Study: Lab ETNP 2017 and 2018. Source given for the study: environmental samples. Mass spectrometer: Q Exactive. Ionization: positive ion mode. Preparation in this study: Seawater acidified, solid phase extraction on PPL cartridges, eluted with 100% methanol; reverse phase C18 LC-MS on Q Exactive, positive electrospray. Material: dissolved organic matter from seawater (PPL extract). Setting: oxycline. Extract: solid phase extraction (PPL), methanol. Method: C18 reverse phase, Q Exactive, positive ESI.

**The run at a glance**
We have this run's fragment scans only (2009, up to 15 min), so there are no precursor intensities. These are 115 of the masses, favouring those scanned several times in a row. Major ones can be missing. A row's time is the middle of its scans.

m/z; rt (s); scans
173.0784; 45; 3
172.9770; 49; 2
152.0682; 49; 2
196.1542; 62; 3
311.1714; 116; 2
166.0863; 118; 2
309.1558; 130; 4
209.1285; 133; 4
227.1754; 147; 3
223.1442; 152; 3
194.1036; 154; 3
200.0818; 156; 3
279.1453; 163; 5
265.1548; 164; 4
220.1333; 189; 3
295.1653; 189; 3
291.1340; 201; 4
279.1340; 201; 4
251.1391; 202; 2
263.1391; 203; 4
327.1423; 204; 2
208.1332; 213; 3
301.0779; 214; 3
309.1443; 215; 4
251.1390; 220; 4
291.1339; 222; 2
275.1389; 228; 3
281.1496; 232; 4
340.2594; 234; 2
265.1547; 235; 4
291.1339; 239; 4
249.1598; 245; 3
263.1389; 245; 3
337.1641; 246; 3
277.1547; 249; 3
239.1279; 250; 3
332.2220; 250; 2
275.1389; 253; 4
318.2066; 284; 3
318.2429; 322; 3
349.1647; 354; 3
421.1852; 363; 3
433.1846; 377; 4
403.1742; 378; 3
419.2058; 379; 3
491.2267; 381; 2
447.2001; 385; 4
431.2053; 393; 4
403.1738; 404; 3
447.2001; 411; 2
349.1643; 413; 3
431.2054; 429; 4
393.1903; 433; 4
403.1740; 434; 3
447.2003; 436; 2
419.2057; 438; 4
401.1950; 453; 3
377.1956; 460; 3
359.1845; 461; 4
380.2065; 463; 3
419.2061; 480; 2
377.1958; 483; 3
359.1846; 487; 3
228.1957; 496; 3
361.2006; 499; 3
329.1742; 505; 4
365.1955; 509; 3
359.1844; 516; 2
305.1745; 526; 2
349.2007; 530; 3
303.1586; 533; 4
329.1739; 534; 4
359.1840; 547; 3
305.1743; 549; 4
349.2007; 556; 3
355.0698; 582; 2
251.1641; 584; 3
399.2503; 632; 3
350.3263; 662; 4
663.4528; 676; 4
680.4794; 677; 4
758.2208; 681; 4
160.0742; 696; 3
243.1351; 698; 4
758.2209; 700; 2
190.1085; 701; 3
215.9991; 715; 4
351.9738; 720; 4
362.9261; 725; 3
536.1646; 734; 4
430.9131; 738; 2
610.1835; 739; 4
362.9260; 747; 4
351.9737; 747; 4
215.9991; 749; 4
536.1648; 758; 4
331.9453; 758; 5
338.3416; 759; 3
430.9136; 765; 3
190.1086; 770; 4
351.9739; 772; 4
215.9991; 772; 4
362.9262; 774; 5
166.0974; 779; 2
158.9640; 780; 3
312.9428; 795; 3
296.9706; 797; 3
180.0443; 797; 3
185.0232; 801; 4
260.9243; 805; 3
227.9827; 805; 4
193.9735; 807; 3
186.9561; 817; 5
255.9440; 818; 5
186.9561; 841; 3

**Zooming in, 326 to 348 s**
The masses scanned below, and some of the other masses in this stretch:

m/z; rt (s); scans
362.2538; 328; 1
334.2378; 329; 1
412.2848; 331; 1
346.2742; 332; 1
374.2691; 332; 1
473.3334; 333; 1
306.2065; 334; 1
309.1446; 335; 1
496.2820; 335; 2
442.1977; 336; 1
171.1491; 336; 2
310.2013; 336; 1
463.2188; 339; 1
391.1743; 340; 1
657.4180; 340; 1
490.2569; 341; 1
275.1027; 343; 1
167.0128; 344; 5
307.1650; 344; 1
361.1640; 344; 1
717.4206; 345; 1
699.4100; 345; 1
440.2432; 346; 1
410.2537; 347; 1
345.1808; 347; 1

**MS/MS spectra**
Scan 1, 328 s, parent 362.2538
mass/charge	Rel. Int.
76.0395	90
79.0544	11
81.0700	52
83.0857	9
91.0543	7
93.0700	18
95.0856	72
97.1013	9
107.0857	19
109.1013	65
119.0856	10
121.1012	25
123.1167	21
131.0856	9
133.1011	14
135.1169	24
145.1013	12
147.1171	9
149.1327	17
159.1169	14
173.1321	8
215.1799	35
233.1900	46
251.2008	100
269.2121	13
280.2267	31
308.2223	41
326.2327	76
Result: Likely formula C18H35NO6 ([M+H]+, ion C18H36NO6+). Confidence 0.99. Class: Carboxylic acids and derivatives.
Ranked candidates for C18H35NO6 [M+H]+:
0.16 O=C(O)CNC(=O)CCCCCCCC(O)C(O)CCCCCCO (in silico)
0.84 other
Peak formulas, by exact mass:
326.2327: C18H32NO4+ loss of 2 H2O
308.2223: C18H30NO3+ loss of 3 H2O
280.2267: C17H30NO2+
269.2121: C16H29O3+ loss of C2H7NO3
251.2008: C16H27O2+
233.1900: C16H25O+
215.1799: C16H23+
173.1321: C13H17+
159.1169: C12H15+
149.1327: C11H17+
147.1171: C11H15+
145.1013: C11H13+
135.1169: C10H15+
133.1011: C10H13+
131.0856: C10H11+
123.1167: C9H15+
121.1012: C9H13+
119.0856: C9H11+
109.1013: C8H13+
107.0857: C8H11+
97.1013: C7H13+
95.0856: C7H11+
93.0700: C7H9+
91.0543: C7H7+
83.0857: C6H11+
81.0700: C6H9+
79.0544: C6H7+
76.0395: C2H6NO2+

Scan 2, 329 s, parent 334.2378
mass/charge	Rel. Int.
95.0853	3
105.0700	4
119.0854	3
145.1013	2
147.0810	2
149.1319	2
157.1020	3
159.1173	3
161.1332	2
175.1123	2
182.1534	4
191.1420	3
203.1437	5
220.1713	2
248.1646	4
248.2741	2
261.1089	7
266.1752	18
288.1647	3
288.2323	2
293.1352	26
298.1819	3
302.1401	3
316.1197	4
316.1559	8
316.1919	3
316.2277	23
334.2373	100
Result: The ion is C20H32NO3+. Confidence 0.94.
Peak formulas, by exact mass:
334.2373: C20H32NO3+ precursor
316.2277: C20H30NO2+ loss of H2O
288.2323: C19H30NO+ loss of CH2O2
266.1752: C15H24NO3+ loss of C5H8
248.1646: C15H22NO2+ loss of C5H10O
203.1437: C14H19O+ loss of C6H13NO2
182.1534: C11H20NO+ loss of C9H12O2
175.1123: C12H15O+ loss of C8H17NO2
161.1332: C12H17+ loss of C8H15NO3
159.1173: C12H15+ loss of C8H17NO3
157.1020: C12H13+ loss of C8H19NO3
149.1319: C11H17+ loss of C9H15NO3
147.0810: C10H11O+ loss of C10H21NO2
145.1013: C11H13+ loss of C9H19NO3
119.0854: C9H11+
105.0700: C8H9+
95.0853: C7H11+

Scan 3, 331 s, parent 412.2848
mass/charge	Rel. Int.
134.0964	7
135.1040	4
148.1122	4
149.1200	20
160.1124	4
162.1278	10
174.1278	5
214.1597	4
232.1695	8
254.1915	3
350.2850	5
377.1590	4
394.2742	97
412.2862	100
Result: The ion is C26H38NO3+. Confidence 1.00.
Peak formulas, by exact mass:
412.2862: C26H38NO3+ precursor
394.2742: C26H36NO2+ loss of H2O
350.2850: C25H36N+ loss of CH2O3
232.1695: C15H22NO+ loss of C11H16O2
174.1278: C12H16N+
162.1278: C11H16N+
149.1200: C10H15N+•
148.1122: C10H14N+
134.0964: C9H12N+

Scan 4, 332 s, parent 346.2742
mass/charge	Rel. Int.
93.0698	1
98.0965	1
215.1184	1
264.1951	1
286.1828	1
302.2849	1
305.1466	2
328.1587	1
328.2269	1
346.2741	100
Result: The ion is C22H36NO2+.

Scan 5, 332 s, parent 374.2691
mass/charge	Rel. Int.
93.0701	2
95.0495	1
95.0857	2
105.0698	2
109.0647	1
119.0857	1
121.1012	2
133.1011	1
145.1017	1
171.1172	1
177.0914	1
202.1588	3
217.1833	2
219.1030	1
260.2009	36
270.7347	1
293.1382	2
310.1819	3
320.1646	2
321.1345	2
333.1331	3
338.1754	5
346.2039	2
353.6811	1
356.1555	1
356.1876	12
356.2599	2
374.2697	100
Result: Best ion formula, uncertain: C23H36NO3+. Confidence 0.89.
Peak formulas, by exact mass:
374.2697: C23H36NO3+ precursor
260.2009: C17H26NO+ loss of C6H10O2
202.1588: C14H20N+ loss of C9H16O3
171.1172: C13H15+
121.1012: C9H13+
105.0698: C8H9+
95.0857: C7H11+
93.0701: C7H9+

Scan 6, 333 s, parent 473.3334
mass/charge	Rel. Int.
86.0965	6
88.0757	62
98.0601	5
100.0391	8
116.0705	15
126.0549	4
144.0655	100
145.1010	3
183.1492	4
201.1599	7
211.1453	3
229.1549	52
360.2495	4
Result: Tentative formulas, best first: C23H45N4O6+, score 0.44. Low-mass fragments fit 144.0655 C6H10NO3+, 116.0705 C5H10NO2+, 100.0391 C4H6NO2+, 88.0757 C4H10NO+, 86.0965 C5H12N+.

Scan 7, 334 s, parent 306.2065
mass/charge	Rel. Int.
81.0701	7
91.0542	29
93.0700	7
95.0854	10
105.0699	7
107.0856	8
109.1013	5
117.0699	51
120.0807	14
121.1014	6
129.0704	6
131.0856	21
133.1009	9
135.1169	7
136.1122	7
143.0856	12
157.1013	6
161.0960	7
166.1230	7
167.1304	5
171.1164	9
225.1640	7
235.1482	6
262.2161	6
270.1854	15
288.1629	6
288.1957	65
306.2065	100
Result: Best ion formula, uncertain: C18H28NO3+. Confidence 0.61.
Peak formulas, by exact mass:
306.2065: C18H28NO3+ precursor
288.1957: C18H26NO2+ loss of H2O
270.1854: C18H24NO+ loss of 2 H2O
262.2161: C17H28NO+ loss of CO2
235.1482: C18H19+
225.1640: C17H21+
171.1164: C13H15+ loss of C5H13NO3
166.1230: C10H16NO+ loss of C8H12O2
161.0960: C11H13O+ loss of C7H15NO2
157.1013: C12H13+ loss of C6H15NO3
143.0856: C11H11+ loss of C7H17NO3
136.1122: C9H14N+ loss of C9H14O3
135.1169: C10H15+ loss of C8H13NO3
133.1009: C10H13+ loss of C8H15NO3
131.0856: C10H11+ loss of C8H17NO3
129.0704: C10H9+ loss of C8H19NO3
121.1014: C9H13+ loss of C9H15NO3
120.0807: C8H10N+ loss of C10H18O3
117.0699: C9H9+ loss of C9H19NO3
109.1013: C8H13+ loss of C10H15NO3
107.0856: C8H11+ loss of C10H17NO3
105.0699: C8H9+
95.0854: C7H11+
93.0700: C7H9+
91.0542: C7H7+
81.0701: C6H9+

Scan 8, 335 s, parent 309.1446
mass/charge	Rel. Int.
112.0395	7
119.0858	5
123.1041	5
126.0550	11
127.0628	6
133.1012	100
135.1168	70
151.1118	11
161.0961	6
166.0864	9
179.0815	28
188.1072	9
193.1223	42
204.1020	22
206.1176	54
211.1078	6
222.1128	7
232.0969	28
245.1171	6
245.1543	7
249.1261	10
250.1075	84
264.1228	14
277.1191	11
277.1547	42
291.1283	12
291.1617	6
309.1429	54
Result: Best ion formula, uncertain: C15H21N2O5+. Confidence 0.56.
Peak formulas, by exact mass:
309.1429: C15H21N2O5+ precursor
277.1191: C14H17N2O4+ loss of CH4O
264.1228: C14H18NO4+ loss of CH3NO
250.1075: C13H16NO4+ loss of C2H5NO
232.0969: C13H14NO3+ loss of C2H7NO2
222.1128: C12H16NO3+ loss of C3H5NO2
211.1078: C10H15N2O3+ loss of C5H6O2
206.1176: C12H16NO2+ loss of C3H5NO3
204.1020: C12H14NO2+ loss of C3H7NO3
193.1223: C12H17O2+ loss of C3H4N2O3
188.1072: C12H14NO+ loss of C3H7NO4
179.0815: C9H11N2O2+ loss of C6H10O3
166.0864: C9H12NO2+ loss of C6H9NO3
161.0961: C11H13O+ loss of C4H8N2O4
151.1118: C10H15O+ loss of C5H6N2O4
135.1168: C10H15+ loss of C5H6N2O5
133.1012: C10H13+ loss of C5H8N2O5
126.0550: C6H8NO2+ loss of C9H13NO3
119.0858: C9H11+ loss of C6H10N2O5
112.0395: C5H6NO2+ loss of C10H15NO3

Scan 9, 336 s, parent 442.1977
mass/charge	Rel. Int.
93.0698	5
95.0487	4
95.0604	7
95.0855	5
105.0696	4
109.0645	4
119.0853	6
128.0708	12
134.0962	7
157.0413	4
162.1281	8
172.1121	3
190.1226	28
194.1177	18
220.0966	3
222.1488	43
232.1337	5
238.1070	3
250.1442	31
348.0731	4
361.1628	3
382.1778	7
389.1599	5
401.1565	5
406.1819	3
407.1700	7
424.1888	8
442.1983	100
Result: Mass differences fit C2H4O2 to 382.1778. Low-mass fragments fit 172.1121 C12H14N+, 162.1281 C11H16N+, 134.0962 C9H12N+, 128.0708 C6H10NO2+, 119.0853 C9H11+, 109.0645 C7H9O+, 105.0696 C8H9+, 95.0855 C7H11+, 95.0604 C5H7N2+, 93.0698 C7H9+.

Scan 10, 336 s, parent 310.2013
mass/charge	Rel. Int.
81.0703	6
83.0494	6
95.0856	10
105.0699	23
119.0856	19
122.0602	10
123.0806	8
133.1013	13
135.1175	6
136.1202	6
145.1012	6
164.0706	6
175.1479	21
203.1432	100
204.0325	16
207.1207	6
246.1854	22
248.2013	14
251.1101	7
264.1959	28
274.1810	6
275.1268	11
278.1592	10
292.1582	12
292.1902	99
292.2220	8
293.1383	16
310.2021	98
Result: The ion is C17H28NO4+. Confidence 0.97.
Peak formulas, by exact mass:
310.2021: C17H28NO4+ precursor
292.1902: C17H26NO3+ loss of H2O
274.1810: C17H24NO2+ loss of 2 H2O
264.1959: C16H26NO2+ loss of CH2O2
248.2013: C16H26NO+ loss of CH2O3
246.1854: C16H24NO+ loss of CH2O2 + H2O
203.1432: C14H19O+ loss of C3H9NO3
175.1479: C13H19+ loss of C4H9NO4
164.0706: C9H10NO2+ loss of C8H18O2
145.1012: C11H13+ loss of C6H15NO4
135.1175: C10H15+ loss of C7H13NO4
133.1013: C10H13+ loss of C7H15NO4
123.0806: C8H11O+ loss of C9H17NO3
122.0602: C7H8NO+ loss of C10H20O3
119.0856: C9H11+ loss of C8H17NO4
105.0699: C8H9+
95.0856: C7H11+
83.0494: C5H7O+
81.0703: C6H9+

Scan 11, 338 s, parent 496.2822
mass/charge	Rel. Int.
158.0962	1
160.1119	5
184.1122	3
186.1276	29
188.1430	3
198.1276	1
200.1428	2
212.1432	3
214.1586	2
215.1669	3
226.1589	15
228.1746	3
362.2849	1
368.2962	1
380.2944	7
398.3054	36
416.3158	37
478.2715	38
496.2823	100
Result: Tentative formulas, best first: C27H43ClNO5+, score 0.12. Mass differences fit H2O to 478.2715, HPO3 to 416.3158, H3PO4 to 398.3054. Low-mass fragments fit 160.1119 C11H14N+.

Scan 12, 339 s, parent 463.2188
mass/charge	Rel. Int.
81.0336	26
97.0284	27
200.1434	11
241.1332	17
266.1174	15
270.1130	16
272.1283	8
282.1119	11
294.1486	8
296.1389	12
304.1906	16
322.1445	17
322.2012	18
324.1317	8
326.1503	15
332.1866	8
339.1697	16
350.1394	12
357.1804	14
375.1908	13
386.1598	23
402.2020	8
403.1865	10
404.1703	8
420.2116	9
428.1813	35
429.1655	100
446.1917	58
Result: Tentative formulas, best first: C22H31N4O7+, score 0.68. Under C22H31N4O7+: assigned product ions: 446.1917 C22H28N3O7+, 428.1813 C22H26N3O6+, 420.2116 C21H30N3O6+, 404.1703 C21H26NO7+, 403.1865 C21H27N2O6+, 402.2020 C21H28N3O5+, 386.1598 C21H24NO6+, 375.1908 C20H27N2O5+, 357.1804 C20H25N2O4+, 350.1394 C21H20NO4+, 339.1697 C20H23N2O3+, 332.1866 C19H26NO4+, 326.1503 C18H20N3O3+, 322.2012 C18H28NO4+, 322.1445 C20H20NO3+, 304.1906 C18H26NO3+, 296.1389 C17H18N3O2+, 294.1486 C19H20NO2+, 282.1119 C17H16NO3+, 272.1283 C16H18NO3+, 270.1130 C16H16NO3+, 266.1174 C17H16NO2+, 241.1332 C15H17N2O+, 200.1434 C14H18N+, 97.0284 C5H5O2+, 81.0336 C5H5O+. Mass differences fit NH3 to 446.1917, H2O + NH3 to 428.1813.

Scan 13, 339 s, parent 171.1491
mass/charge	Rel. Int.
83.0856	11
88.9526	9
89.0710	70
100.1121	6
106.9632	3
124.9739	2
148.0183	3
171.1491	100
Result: Likely formula C9H18N2O ([M+H]+, ion C9H19N2O+). Confidence 0.93.
Ranked candidates for C9H18N2O [M+H]+:
0.08 2-amino-N-cyclohexylpropanamide, CC(N)C(=O)NC1CCCCC1
0.04 2-(methylamino)-N-(1-methylcyclopentyl)acetamide, CNCC(=O)NC1(C)CCCC1
0.04 1-Cyclohexyl-3-ethylurea, CCNC(=O)NC1CCCCC1
0.84 other
Peak formulas, by exact mass:
171.1491: C9H19N2O+ precursor
100.1121: C6H14N+ loss of C3H5NO
89.0710: C3H9N2O+ loss of C6H10
83.0856: C6H11+ loss of C3H8N2O

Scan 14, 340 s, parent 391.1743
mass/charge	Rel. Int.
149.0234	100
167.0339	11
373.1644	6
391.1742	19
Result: Likely formula C21H26O7 ([M+H]+, ion C21H27O7+). This scan alone may not settle the call. Confidence 0.74.
Peak formulas, by exact mass:
391.1742: C21H27O7+ precursor
373.1644: C21H25O6+ loss of H2O
167.0339: C8H7O4+
149.0234: C8H5O3+

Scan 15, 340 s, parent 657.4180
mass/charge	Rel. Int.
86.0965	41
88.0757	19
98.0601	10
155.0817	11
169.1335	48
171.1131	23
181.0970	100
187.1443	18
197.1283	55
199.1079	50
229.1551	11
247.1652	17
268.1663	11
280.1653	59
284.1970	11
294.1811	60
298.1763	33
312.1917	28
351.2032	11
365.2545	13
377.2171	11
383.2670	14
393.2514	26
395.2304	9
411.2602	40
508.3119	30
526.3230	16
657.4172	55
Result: Likely formula C31H56N6O9 ([M+H]+, ion C31H57N6O9+). Confidence 0.96.
Peak formulas, by exact mass:
657.4172: C31H57N6O9+ precursor
526.3230: C25H44N5O7+ loss of C6H13NO2
508.3119: C25H42N5O6+ loss of C6H15NO3
393.2514: C22H35NO5+•
383.2670: C21H37NO5+•
351.2032: C17H27N4O4+
312.1917: C15H26N3O4+
298.1763: C14H24N3O4+
294.1811: C15H24N3O3+
284.1970: C14H26N3O3+
280.1653: C14H22N3O3+
268.1663: C13H22N3O3+
247.1652: C11H23N2O4+
229.1551: C11H21N2O3+
199.1079: C9H15N2O3+
197.1283: C10H17N2O2+
187.1443: C9H19N2O2+
181.0970: C9H13N2O2+
171.1131: C8H15N2O2+
169.1335: C9H17N2O+
155.0817: C7H11N2O2+
98.0601: C5H8NO+
88.0757: C4H10NO+
86.0965: C5H12N+

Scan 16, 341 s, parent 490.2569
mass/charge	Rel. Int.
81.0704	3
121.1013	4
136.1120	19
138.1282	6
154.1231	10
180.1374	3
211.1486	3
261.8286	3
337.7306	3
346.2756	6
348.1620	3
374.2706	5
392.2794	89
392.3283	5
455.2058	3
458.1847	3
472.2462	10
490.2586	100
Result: Mass differences fit H2O to 472.2462, H3PO4 to 392.2794. Low-mass fragments fit 154.1231 C9H16NO+, 138.1282 C9H16N+, 136.1120 C9H14N+.

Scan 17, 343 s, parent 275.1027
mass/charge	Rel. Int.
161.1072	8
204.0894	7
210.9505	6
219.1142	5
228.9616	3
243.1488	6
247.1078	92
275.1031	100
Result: Best ion formula, uncertain: C14H15N2O4+. Confidence 0.56.
Peak formulas, by exact mass:
275.1031: C14H15N2O4+ precursor
247.1078: C13H15N2O3+ loss of CO
161.1072: C10H13N2+ loss of C4H2O4

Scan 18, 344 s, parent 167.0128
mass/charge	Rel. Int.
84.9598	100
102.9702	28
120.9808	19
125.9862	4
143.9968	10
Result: Likely inorganic or metal-containing ion. Confidence 0.80.

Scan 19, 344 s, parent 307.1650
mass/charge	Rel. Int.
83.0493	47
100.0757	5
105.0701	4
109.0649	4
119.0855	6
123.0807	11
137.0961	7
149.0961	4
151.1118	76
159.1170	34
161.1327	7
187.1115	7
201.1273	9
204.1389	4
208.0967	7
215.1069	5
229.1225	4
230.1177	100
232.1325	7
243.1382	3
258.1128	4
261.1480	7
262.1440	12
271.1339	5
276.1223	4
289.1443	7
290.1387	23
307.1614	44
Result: The ion is C16H23N2O4+. Confidence 0.96.
Peak formulas, by exact mass:
290.1387: C16H20NO4+ loss of NH3
276.1223: C15H18NO4+ loss of CH5N
262.1440: C15H20NO3+ loss of CH3NO
232.1325: C14H18NO2+ loss of C2H5NO2
230.1177: C14H16NO2+ loss of C2H7NO2
215.1069: C14H15O2+ loss of C2H8N2O2
208.0967: C11H14NO3+ loss of C5H9NO
201.1273: C14H17O+ loss of C2H6N2O3
187.1115: C13H15O+ loss of C3H8N2O3
161.1327: C12H17+ loss of C4H6N2O4
159.1170: C12H15+ loss of C4H8N2O4
151.1118: C10H15O+ loss of C6H8N2O3
137.0961: C9H13O+ loss of C7H10N2O3
123.0807: C8H11O+ loss of C8H12N2O3
119.0855: C9H11+ loss of C7H12N2O4
105.0701: C8H9+
100.0757: C5H10NO+
83.0493: C5H7O+

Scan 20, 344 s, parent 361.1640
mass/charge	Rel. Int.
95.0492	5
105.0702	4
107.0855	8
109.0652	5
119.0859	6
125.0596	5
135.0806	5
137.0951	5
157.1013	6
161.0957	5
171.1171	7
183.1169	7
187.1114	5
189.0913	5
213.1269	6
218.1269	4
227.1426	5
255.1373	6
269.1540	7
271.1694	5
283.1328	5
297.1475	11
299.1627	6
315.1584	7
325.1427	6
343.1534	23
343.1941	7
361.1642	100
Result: The ion is C20H25O6+. Confidence 1.00.
Peak formulas, by exact mass:
361.1642: C20H25O6+ precursor
343.1534: C20H23O5+ loss of H2O
325.1427: C20H21O4+ loss of 2 H2O
315.1584: C19H23O4+ loss of CH2O2
297.1475: C19H21O3+ loss of CH2O2 + H2O
283.1328: C18H19O3+ loss of C2H6O3
271.1694: C18H23O2+ loss of C2H2O4
269.1540: C18H21O2+ loss of C2H4O4
255.1373: C17H19O2+ loss of C3H6O4
227.1426: C16H19O+ loss of C4H6O5
213.1269: C15H17O+ loss of C5H8O5
189.0913: C12H13O2+ loss of C8H12O4
187.1114: C13H15O+ loss of C7H10O5
183.1169: C14H15+ loss of C6H10O6
171.1171: C13H15+ loss of C7H10O6
161.0957: C11H13O+
157.1013: C12H13+
137.0951: C9H13O+
135.0806: C9H11O+
125.0596: C7H9O2+
119.0859: C9H11+
109.0652: C7H9O+
107.0855: C8H11+
105.0702: C8H9+
95.0492: C6H7O+

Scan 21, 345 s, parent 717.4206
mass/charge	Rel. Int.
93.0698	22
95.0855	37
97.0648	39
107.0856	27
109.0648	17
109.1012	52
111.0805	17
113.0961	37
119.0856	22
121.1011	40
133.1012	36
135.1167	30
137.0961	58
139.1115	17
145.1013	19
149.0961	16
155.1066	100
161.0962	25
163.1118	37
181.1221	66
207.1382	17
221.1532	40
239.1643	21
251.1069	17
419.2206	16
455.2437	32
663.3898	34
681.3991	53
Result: The ion is C40H61O11+. Confidence 0.97.
Peak formulas, by exact mass:
681.3991: C40H57O9+ loss of 2 H2O
663.3898: C40H55O8+ loss of 3 H2O
455.2437: C27H35O6+
251.1069: C17H15O2+
239.1643: C14H23O3+
221.1532: C14H21O2+
207.1382: C13H19O2+
181.1221: C11H17O2+
163.1118: C11H15O+
161.0962: C11H13O+
155.1066: C9H15O2+
149.0961: C10H13O+
145.1013: C11H13+
139.1115: C9H15O+
137.0961: C9H13O+
135.1167: C10H15+
133.1012: C10H13+
121.1011: C9H13+
119.0856: C9H11+
113.0961: C7H13O+
111.0805: C7H11O+
109.1012: C8H13+
109.0648: C7H9O+
107.0856: C8H11+
97.0648: C6H9O+
95.0855: C7H11+
93.0698: C7H9+

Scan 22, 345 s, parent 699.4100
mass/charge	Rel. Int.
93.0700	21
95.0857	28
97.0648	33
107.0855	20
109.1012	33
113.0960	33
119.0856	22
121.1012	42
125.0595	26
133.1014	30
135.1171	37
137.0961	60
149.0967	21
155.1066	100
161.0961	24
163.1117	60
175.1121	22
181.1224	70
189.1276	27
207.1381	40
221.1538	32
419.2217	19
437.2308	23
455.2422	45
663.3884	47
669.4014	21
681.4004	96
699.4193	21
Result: Best ion formula, uncertain: C40H59O10+. Confidence 0.89.
Peak formulas, by exact mass:
681.4004: C40H57O9+ loss of H2O
669.4014: C39H57O9+ loss of CH2O
663.3884: C40H55O8+ loss of 2 H2O
455.2422: C27H35O6+
437.2308: C27H33O5+
419.2217: C27H31O4+
221.1538: C14H21O2+
207.1381: C13H19O2+
189.1276: C13H17O+
181.1224: C11H17O2+
175.1121: C12H15O+
163.1117: C11H15O+
161.0961: C11H13O+
155.1066: C9H15O2+
149.0967: C10H13O+
137.0961: C9H13O+
135.1171: C10H15+
133.1014: C10H13+
125.0595: C7H9O2+
121.1012: C9H13+
119.0856: C9H11+
113.0960: C7H13O+
109.1012: C8H13+
107.0855: C8H11+
97.0648: C6H9O+
95.0857: C7H11+
93.0700: C7H9+

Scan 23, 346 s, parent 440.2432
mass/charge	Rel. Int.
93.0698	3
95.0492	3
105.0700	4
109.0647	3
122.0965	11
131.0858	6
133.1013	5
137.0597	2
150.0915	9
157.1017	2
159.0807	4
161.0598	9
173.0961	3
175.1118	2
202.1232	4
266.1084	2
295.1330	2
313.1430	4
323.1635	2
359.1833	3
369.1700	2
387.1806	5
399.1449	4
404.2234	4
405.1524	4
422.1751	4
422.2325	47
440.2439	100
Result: The ion is C26H34NO5+. Confidence 1.00.
Peak formulas, by exact mass:
440.2439: C26H34NO5+ precursor
422.2325: C26H32NO4+ loss of H2O
404.2234: C26H30NO3+ loss of 2 H2O
369.1700: C22H25O5+ loss of C4H9N
323.1635: C21H23O3+ loss of C5H11NO2
313.1430: C19H21O4+ loss of C7H13NO
295.1330: C19H19O3+ loss of C7H15NO2
202.1232: C13H16NO+
175.1118: C12H15O+
173.0961: C12H13O+
161.0598: C10H9O2+
159.0807: C11H11O+
157.1017: C12H13+
150.0915: C9H12NO+
137.0597: C8H9O2+
133.1013: C10H13+
131.0858: C10H11+
122.0965: C8H12N+
109.0647: C7H9O+
105.0700: C8H9+
95.0492: C6H7O+
93.0698: C7H9+

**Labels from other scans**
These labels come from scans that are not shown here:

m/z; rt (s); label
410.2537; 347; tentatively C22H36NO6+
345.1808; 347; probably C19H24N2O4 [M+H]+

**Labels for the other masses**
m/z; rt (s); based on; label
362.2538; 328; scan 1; probably C18H35NO6 [M+H]+
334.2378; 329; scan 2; C20H32NO3+
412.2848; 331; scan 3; C26H38NO3+
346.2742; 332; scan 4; probably C22H36NO2+
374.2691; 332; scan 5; tentatively C23H36NO3+
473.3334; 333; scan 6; not assigned
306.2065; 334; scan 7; tentatively C18H28NO3+
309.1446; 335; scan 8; tentatively C15H21N2O5+
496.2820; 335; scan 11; not assigned
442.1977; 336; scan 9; not assigned
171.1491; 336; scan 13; probably C9H18N2O [M+H]+
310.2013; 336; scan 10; C17H28NO4+
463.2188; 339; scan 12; not assigned
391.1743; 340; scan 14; probably C21H26O7 [M+H]+
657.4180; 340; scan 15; probably C31H56N6O9 [M+H]+
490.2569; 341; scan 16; not assigned
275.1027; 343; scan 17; tentatively C14H15N2O4+
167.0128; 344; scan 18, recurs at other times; probably an inorganic or metal-containing ion (perhaps background, or a peak's tail)
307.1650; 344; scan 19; C16H23N2O4+
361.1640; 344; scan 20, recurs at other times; C20H25O6+ (perhaps background, or a peak's tail)
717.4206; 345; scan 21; C40H61O11+
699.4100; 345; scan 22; tentatively C40H59O10+
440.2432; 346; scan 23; C26H34NO5+